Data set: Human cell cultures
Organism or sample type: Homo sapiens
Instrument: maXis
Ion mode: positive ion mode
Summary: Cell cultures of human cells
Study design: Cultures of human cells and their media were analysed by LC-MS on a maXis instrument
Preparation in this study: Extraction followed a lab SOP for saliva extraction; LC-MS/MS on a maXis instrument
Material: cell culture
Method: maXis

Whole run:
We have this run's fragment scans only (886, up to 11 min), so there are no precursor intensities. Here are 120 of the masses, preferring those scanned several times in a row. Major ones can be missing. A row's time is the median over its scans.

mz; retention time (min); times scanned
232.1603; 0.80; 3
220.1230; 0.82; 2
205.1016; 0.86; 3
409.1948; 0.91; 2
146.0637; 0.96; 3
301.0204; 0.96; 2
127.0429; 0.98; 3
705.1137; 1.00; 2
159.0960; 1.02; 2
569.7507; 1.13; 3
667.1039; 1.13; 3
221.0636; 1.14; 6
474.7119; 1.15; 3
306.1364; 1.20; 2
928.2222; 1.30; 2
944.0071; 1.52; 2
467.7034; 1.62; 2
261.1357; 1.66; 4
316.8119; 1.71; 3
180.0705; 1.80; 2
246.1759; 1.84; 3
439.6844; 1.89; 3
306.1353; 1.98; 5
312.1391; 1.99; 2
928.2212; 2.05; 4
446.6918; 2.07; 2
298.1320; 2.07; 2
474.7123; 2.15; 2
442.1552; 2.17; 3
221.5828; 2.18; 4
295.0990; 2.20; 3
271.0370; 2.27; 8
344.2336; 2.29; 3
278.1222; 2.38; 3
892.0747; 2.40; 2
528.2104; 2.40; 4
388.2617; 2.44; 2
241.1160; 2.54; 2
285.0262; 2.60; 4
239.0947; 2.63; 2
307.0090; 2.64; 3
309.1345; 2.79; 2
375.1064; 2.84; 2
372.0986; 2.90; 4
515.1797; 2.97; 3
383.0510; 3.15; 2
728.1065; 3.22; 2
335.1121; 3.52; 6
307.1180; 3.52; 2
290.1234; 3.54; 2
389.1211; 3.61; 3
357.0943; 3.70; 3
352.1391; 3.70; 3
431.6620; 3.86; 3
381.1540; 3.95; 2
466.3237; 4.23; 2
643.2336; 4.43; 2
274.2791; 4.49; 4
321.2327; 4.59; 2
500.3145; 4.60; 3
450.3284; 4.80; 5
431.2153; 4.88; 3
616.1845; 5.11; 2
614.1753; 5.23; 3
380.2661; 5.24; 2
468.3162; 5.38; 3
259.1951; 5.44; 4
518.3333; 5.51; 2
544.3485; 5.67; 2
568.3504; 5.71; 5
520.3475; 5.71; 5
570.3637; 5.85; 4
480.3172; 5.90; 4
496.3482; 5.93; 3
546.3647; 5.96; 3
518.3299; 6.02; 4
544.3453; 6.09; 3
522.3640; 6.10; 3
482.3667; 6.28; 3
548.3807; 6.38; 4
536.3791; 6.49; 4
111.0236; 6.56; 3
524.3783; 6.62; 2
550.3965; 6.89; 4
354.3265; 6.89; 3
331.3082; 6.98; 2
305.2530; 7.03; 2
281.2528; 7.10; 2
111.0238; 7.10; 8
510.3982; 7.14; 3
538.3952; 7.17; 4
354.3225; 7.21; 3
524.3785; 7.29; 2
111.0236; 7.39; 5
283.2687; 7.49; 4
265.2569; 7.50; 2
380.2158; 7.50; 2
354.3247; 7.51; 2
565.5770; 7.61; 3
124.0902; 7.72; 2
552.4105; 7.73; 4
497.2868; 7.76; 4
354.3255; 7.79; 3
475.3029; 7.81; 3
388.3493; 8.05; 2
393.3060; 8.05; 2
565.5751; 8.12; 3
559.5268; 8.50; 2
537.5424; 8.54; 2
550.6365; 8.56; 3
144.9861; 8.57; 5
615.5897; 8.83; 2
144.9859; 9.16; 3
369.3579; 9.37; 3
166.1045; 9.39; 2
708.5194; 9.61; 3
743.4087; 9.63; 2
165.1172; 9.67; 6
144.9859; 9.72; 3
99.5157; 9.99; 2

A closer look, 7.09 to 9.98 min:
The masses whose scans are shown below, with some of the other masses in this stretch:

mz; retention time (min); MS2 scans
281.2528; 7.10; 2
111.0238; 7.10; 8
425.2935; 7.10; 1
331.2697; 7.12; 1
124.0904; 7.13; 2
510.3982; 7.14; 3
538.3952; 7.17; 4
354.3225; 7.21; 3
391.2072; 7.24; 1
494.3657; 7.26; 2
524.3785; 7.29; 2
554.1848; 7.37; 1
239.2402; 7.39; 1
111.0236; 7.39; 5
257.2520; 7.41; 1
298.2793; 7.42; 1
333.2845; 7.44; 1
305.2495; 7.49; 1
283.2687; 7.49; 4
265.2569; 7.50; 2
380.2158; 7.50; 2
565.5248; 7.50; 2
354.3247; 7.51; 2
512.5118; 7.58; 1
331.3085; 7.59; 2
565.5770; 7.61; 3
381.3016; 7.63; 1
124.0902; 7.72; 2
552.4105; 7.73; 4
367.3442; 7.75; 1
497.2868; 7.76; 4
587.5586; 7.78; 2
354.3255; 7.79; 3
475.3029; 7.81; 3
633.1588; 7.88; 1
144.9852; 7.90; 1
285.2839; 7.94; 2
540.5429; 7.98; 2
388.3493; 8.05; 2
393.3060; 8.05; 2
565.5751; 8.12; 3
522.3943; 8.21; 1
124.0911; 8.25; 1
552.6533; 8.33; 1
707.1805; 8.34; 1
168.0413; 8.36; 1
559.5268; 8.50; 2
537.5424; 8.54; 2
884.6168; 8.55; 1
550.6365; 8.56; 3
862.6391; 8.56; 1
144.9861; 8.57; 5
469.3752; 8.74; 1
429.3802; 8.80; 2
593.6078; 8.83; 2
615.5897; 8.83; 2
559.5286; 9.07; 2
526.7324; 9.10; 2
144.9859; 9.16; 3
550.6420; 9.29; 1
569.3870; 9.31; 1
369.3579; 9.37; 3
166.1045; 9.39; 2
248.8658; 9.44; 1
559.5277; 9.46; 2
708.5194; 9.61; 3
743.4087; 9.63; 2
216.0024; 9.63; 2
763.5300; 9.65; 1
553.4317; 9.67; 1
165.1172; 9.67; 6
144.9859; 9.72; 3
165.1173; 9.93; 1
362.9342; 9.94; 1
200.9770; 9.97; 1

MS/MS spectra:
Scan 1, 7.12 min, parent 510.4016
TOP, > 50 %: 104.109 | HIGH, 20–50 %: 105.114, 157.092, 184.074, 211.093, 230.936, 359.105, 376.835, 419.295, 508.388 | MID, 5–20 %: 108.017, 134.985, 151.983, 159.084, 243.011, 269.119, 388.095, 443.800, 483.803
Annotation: Ion formula probably C26H57NO6P+. A better scan would help confirm this.

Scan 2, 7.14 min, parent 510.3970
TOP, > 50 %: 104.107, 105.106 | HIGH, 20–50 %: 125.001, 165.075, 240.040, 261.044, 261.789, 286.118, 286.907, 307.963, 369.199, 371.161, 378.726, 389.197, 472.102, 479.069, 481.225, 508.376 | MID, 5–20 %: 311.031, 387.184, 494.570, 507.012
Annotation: Ion formula probably C26H57NO6P+.

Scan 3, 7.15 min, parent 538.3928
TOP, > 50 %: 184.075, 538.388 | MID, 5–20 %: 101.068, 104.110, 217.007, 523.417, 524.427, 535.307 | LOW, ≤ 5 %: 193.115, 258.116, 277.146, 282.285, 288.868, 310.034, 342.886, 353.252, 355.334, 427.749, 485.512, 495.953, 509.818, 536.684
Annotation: Ion C27H57NO7P+, likely [M+H]+ of C27H56NO7P; structure open. Estimated probability 0.80. Likely class: Glycerophospholipids.
Fragment ions:
  277.146 = C16H21O4+
  355.334 = C26H43+
  538.388 = precursor

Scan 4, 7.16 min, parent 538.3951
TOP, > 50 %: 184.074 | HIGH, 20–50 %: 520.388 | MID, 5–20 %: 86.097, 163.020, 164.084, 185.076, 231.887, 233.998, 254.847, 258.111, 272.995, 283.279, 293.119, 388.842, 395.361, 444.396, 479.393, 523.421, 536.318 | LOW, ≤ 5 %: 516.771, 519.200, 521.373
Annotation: Ion formula probably C27H57NO7P+. Estimated probability 0.58.
Fragment ions:
  86.097 = C5H12N+
  184.074 = C5H15NO4P+

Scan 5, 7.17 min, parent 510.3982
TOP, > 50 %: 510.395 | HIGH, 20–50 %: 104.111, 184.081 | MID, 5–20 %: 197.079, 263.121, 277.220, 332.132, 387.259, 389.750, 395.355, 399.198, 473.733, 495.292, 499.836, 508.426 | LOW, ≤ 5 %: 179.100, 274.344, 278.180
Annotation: Ion formula probably C26H57NO6P+. A better scan would help confirm this.

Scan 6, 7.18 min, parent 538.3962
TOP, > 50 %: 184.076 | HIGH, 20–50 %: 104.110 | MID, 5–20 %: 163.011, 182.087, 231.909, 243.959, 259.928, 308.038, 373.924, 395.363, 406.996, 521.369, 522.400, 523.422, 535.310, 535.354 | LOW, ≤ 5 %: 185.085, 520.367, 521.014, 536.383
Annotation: Ion C27H57NO7P+, likely [M+H]+ of C27H56NO7P; structure open. A better scan would help confirm this. Estimated probability 0.75.

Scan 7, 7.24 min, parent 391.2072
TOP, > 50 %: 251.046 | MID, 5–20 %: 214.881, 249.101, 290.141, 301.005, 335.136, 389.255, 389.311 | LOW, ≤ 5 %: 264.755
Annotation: Likely Isodecyl diphenyl phosphate, CC(C)CCCCCCCOP(=O)(Oc1ccccc1)Oc1ccccc1 (C22H31O4P, [M+H]+). Estimated probability 0.75.
Structure candidates for C22H31O4P [M+H]+, most likely first:
  Isodecyl diphenyl phosphate, CC(C)CCCCCCCOP(=O)(Oc1ccccc1)Oc1ccccc1 75%
  other 25%
Fragment ions:
  251.046 = C12H12O4P+ (*OP(=O)(Oc1ccccc1)Oc1ccccc1)

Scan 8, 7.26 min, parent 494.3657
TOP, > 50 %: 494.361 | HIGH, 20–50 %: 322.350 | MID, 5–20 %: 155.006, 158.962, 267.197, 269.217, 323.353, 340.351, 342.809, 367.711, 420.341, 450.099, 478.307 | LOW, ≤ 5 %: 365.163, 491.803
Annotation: Ion formula probably C25H53NO6P+. A better scan would help confirm this. Estimated probability 0.86.
Fragment ions:
  267.197 = C16H27O3+
  322.350 = C22H44N+
  494.361 = precursor

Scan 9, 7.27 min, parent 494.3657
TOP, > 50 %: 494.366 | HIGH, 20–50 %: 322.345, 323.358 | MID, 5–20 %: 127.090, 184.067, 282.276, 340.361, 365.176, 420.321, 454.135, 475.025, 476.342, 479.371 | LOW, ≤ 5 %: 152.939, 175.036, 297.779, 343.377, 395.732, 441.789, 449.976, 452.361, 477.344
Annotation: Ion formula probably C25H53NO6P+. Estimated probability 0.59.
Fragment ions:
  175.036 = C3H12O6P+
  322.345 = C22H44N+
  340.361 = C22H46NO+
  420.321 = C22H47NO4P+ loss of C3H6O2
  494.366 = precursor

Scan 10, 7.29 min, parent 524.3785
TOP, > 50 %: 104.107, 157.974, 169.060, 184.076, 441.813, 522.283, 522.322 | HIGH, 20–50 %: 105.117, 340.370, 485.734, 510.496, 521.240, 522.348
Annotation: Ion formula probably C26H55NO7P+.

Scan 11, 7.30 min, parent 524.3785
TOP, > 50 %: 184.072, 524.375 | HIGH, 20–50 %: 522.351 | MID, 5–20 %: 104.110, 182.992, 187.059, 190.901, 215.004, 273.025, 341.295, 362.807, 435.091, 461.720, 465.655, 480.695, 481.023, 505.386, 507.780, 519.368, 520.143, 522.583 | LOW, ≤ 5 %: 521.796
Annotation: Ion formula probably C26H55NO7P+.

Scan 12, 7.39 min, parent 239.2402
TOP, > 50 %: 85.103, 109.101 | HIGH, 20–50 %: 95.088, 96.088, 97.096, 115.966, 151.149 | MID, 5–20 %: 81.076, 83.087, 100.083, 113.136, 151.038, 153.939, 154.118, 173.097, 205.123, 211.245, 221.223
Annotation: The ion is C16H31O+. A better scan would help confirm this.

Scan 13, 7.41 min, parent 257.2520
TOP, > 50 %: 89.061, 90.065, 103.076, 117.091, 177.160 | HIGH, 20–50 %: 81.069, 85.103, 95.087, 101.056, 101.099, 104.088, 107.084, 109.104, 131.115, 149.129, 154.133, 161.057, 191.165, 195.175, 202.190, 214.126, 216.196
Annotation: Ion formula probably C16H33O2+. A better scan would help confirm this.

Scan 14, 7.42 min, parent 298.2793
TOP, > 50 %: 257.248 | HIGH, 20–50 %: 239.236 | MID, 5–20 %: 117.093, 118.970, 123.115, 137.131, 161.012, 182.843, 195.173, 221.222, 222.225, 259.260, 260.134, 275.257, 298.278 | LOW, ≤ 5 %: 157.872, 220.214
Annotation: Ion formula probably C18H36NO2+. A better scan would help confirm this. Estimated probability 0.76.
Fragment ions:
  117.093 = C6H13O2+
  137.131 = C10H17+
  239.236 = C16H31O+ loss of C2H5NO
  257.248 = C16H33O2+ loss of C2H3N
  298.278 = precursor

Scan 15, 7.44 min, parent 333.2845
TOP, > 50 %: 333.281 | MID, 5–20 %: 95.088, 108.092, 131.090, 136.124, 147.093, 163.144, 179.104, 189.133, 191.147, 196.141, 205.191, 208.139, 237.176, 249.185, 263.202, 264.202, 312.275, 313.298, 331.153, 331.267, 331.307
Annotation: Ion formula probably C22H37O2+. A better scan would help confirm this.

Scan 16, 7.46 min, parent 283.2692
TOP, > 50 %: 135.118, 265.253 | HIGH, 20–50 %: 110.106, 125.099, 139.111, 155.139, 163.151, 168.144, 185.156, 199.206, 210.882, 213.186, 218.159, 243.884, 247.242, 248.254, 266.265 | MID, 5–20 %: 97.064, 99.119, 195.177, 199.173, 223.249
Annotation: Neutral losses: C2H4O2 to 223.249.

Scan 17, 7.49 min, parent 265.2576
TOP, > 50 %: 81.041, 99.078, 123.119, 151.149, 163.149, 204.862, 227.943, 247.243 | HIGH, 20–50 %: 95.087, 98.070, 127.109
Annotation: Ion formula probably C18H33O+. Another ion of the same compound would help confirm this. Estimated probability 0.66.
Fragment ions:
  95.087 = C7H11+
  123.119 = C9H15+
  151.149 = C11H19+
  163.149 = C12H19+
  247.243 = C18H31+ loss of H2O

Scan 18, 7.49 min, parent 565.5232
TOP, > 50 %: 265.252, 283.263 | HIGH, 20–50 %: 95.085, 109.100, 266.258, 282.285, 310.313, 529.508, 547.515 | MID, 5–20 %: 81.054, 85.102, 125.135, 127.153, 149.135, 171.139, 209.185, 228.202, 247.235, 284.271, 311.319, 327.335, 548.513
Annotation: Ion formula probably C36H69O4+. Estimated probability 0.87.
Fragment ions:
  85.102 = C6H13+
  95.085 = C7H11+
  109.100 = C8H13+
  149.135 = C11H17+
  171.139 = C10H19O2+
  265.252 = C18H33O+
  283.263 = C18H35O2+
  547.515 = C36H67O3+ loss of H2O

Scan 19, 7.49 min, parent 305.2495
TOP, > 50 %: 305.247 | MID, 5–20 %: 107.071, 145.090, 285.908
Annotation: The ion is C18H34NaO2+. Another ion of the same compound would help confirm this.

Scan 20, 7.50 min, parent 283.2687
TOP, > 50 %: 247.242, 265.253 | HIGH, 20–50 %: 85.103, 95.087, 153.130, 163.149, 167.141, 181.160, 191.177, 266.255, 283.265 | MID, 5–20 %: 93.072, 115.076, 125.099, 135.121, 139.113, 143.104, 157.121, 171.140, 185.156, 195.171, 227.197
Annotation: Ion C18H35O2+, likely [M+H]+ of C18H34O2; structure open. Estimated probability 0.82. Likely class: Fatty Acyls.
Fragment ions:
  85.103 = C6H13+
  95.087 = C7H11+
  115.076 = C6H11O2+
  139.113 = C9H15O+
  153.130 = C10H17O+
  171.140 = C10H19O2+
  181.160 = C12H21O+
  185.156 = C11H21O2+ loss of C7H14
  247.242 = C18H31+ loss of 2 H2O
  265.253 = C18H33O+ loss of H2O
  283.265 = precursor

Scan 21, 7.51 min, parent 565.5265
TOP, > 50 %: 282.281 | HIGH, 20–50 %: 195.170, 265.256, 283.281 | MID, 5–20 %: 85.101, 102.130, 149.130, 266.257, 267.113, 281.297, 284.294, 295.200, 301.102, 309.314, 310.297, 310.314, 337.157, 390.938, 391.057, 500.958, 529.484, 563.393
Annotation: Ion formula probably C36H69O4+. A better scan would help confirm this. Some main peaks are unassigned, so the spectrum may be mixed.

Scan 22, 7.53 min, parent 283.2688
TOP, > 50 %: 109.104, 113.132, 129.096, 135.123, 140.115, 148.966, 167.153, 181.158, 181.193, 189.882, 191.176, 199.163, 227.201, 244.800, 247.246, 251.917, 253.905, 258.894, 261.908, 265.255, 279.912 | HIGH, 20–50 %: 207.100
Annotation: Neutral losses: 2 H2O to 247.246.

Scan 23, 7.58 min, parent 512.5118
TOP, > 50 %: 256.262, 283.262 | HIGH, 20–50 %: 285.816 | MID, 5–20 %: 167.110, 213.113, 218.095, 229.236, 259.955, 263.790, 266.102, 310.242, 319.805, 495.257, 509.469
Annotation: Candidate ion formulas, none certain: C32H66NO3+, score 0.16.

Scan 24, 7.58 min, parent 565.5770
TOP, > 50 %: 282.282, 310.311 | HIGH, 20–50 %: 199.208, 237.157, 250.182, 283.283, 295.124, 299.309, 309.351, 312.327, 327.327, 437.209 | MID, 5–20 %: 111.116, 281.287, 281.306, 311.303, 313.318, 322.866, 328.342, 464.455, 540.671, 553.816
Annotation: Tentatively N-[2-(hexadecanoylamino)ethyl]octadecanamide, CCCCCCCCCCCCCCCCCC(=O)NCCNC(=O)CCCCCCCCCCCCCCC or a related isomer (C36H72N2O2, [M+H]+). A better scan would help confirm this. Estimated probability 0.66.
Fragment ions:
  111.116 = C8H15+
  199.208 = C13H27O+
  281.287 = C19H37O+
  282.282 = C18H36NO+
  299.309 = C18H39N2O+
  309.351 = C22H45+
  310.311 = C20H40NO+
  312.327 = C20H42NO+
  327.327 = C21H43O2+

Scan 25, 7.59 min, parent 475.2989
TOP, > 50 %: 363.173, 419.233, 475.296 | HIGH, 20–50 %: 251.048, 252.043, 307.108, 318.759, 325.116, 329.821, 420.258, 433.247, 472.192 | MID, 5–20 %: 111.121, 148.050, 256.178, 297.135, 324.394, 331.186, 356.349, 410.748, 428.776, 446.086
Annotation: Ion C28H44O4P+, likely [M+H]+ of C28H43O4P; structure open. A better scan would help confirm this. Estimated probability 0.72.
Structure candidates for C28H43O4P [M+H]+, most likely first:
  bis(2,4-ditert-butylphenyl) hydrogen phosphate, CC(C)(C)c1ccc(OP(=O)(O)Oc2ccc(C(C)(C)C)cc2C(C)(C)C)c(C(C)(C)C)c1 29%
  bis(2,6-ditert-butylphenyl) hydrogen phosphate, CC(C)(C)c1cccc(C(C)(C)C)c1OP(=O)(O)Oc1c(C(C)(C)C)cccc1C(C)(C)C 5%
  CC(C)(C)CC(C)(C)c1ccc(OP(=O)(O)Oc2ccc(C(C)(C)CC(C)(C)C)cc2)cc1 3%
  other 63%
Fragment ions:
  307.108 = C16H20O4P+
  363.173 = C20H28O4P+
  419.233 = C24H36O4P+ loss of C4H8
  475.296 = precursor

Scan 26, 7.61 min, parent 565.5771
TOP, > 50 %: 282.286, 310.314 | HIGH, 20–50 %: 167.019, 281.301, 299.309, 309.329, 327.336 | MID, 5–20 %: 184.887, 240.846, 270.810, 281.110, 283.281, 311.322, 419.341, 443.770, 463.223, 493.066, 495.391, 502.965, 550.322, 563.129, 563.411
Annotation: The ion is C36H73N2O2+. A better scan would help confirm this.

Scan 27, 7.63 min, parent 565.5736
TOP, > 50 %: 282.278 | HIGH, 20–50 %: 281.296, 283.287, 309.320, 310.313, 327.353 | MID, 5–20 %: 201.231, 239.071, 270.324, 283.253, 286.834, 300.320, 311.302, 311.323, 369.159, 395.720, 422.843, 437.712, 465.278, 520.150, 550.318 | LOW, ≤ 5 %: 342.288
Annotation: Tentatively N-[2-(hexadecanoylamino)ethyl]octadecanamide, CCCCCCCCCCCCCCCCCC(=O)NCCNC(=O)CCCCCCCCCCCCCCC or a related isomer (C36H72N2O2, [M+H]+). A better scan would help confirm this. Estimated probability 0.61.
Fragment ions:
  281.296 = C18H37N2+
  282.278 = C18H36NO+
  309.320 = C21H41O+
  310.313 = C20H40NO+

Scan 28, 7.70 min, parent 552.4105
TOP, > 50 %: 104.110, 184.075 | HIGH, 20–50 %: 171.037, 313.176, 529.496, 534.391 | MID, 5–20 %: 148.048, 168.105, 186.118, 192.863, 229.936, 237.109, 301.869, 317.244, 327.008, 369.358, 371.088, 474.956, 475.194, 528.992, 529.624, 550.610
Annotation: Ion C28H59NO7P+, likely [M+H]+ of C28H58NO7P; structure open.

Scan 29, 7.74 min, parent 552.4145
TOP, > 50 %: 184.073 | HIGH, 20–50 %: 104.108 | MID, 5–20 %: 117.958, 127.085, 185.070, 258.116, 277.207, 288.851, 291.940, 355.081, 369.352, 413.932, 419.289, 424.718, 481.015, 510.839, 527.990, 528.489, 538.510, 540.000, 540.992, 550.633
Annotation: Fragments with one fitting formula: 104.108 C5H14NO+. Often a marker: 104.108 (choline); isomers are possible. Candidate ion formulas, none certain: C35H54NO4+, score 0.14.

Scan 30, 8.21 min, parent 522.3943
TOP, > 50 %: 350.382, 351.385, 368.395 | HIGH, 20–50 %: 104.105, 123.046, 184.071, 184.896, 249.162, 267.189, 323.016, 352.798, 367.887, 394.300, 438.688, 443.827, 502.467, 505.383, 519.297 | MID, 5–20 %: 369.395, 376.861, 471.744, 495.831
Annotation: Ion formula probably C27H57NO6P+.

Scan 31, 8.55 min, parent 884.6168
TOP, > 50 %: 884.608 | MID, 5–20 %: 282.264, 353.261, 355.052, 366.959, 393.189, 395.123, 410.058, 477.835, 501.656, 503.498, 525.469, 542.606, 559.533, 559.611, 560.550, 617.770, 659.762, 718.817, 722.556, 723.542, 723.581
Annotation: Ion formula probably C46H87NNaO13+. Another ion of the same compound would help confirm this.

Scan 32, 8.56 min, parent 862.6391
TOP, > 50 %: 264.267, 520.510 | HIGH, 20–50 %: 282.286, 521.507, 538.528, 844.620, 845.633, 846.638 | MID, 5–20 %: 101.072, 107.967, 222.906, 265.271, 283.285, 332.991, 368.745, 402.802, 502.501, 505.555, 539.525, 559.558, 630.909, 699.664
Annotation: Probably Hex2Cer 34:1;O2, C46H87NO13, as [M+H]+. Estimated probability 0.76.
Fragment ions:
  264.267 = C18H34N+
  502.501 = C34H64NO+
  520.510 = C34H66NO2+
  844.620 = C46H86NO12+ loss of H2O

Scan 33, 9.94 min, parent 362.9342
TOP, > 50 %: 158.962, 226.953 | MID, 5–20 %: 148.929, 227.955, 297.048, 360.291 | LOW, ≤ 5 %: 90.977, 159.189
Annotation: Likely inorganic or metal-containing ion. Estimated probability 0.80.

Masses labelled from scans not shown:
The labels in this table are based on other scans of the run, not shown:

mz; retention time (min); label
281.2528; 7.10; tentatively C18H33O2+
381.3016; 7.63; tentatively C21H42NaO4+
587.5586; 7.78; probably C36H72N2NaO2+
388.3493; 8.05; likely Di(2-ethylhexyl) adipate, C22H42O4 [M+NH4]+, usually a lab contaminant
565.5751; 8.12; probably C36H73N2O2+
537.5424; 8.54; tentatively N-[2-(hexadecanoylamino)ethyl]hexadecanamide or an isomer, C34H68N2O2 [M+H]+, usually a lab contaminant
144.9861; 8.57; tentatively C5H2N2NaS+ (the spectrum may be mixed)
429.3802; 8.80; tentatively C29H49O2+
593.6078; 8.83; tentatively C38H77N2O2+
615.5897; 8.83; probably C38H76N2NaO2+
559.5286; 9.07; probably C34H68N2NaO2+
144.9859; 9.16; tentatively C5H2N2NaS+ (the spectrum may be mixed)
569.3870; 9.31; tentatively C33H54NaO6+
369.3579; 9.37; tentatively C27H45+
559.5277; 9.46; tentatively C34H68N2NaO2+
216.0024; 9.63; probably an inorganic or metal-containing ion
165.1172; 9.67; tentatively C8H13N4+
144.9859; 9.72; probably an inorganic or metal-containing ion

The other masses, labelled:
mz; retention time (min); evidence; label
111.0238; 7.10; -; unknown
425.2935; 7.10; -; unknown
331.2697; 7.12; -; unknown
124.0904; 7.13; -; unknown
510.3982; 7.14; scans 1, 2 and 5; tentatively C26H57NO6P+
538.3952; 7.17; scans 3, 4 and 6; probably C27H56NO7P [M+H]+
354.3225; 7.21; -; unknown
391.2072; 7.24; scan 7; likely Isodecyl diphenyl phosphate, C22H31O4P [M+H]+, usually a lab contaminant
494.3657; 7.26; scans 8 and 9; tentatively C25H53NO6P+
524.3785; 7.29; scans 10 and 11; tentatively C26H55NO7P+
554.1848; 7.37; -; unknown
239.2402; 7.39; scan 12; probably C16H31O+
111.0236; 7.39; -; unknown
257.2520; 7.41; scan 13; tentatively C16H33O2+
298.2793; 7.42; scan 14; tentatively C18H36NO2+
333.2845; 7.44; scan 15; tentatively C22H37O2+
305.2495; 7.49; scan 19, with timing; probably [M+Na]+ of the molecule that gives 283.2687 (C18H34O2)
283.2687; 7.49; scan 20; probably C18H34O2 [M+H]+
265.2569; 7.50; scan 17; tentatively C18H33O+
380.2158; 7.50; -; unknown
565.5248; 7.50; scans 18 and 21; tentatively C36H69O4+
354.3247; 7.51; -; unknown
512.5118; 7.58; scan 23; unknown
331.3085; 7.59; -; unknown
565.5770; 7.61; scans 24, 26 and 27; tentatively N-[2-(hexadecanoylamino)ethyl]octadecanamide or an isomer, C36H72N2O2 [M+H]+, usually a lab contaminant
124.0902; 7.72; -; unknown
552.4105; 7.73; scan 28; probably C28H58NO7P [M+H]+
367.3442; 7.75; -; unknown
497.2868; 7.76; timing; probably [M+Na]+ of the molecule that gives 475.3029 (C28H43O4P)
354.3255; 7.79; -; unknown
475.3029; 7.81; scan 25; probably C28H43O4P [M+H]+
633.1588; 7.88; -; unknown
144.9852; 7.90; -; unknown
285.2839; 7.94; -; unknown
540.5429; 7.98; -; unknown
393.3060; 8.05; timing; probably [M+Na]+ of the molecule that gives 388.3493 (likely Di(2-ethylhexyl) adipate), usually a lab contaminant
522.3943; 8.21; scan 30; tentatively C27H57NO6P+
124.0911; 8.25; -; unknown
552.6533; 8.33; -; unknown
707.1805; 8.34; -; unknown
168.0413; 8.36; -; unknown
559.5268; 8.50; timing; probably [M+Na]+ of the molecule that gives 537.5424 (tentatively N-[2-(hexadecanoylamino)ethyl]hexadecanamide or an isomer), usually a lab contaminant
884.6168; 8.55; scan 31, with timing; probably [M+Na]+ of the molecule that gives 862.6391 (likely Hex2Cer 34:1;O2)
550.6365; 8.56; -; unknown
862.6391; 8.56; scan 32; likely Hex2Cer 34:1;O2, C46H87NO13 [M+H]+
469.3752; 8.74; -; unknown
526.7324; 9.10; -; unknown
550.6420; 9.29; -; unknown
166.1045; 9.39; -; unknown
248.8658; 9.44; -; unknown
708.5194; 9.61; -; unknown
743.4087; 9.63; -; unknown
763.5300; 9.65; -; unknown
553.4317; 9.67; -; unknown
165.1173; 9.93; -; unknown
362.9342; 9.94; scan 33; probably an inorganic or metal-containing ion
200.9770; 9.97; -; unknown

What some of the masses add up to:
- At 7.49 min, 2 masses probably come from one molecule, C18H34O2: 283.2687 [M+H]+ and 305.2495 [M+Na]+.
- At 7.81 min, 2 masses probably come from one molecule, C28H43O4P: 475.3029 [M+H]+ and 497.2868 [M+Na]+.
- At 8.05 min, 2 masses probably come from one molecule, likely Di(2-ethylhexyl) adipate (C22H42O4), usually a lab contaminant: 388.3493 [M+NH4]+ and 393.3060 [M+Na]+.
- At 8.54 min, 2 masses probably come from one molecule, tentatively N-[2-(hexadecanoylamino)ethyl]hexadecanamide or an isomer (C34H68N2O2), usually a lab contaminant: 537.5424 [M+H]+ and 559.5268 [M+Na]+.
- At 8.56 min, 2 masses probably come from one molecule, likely Hex2Cer 34:1;O2 (C46H87NO13): 862.6391 [M+H]+ and 884.6168 [M+Na]+.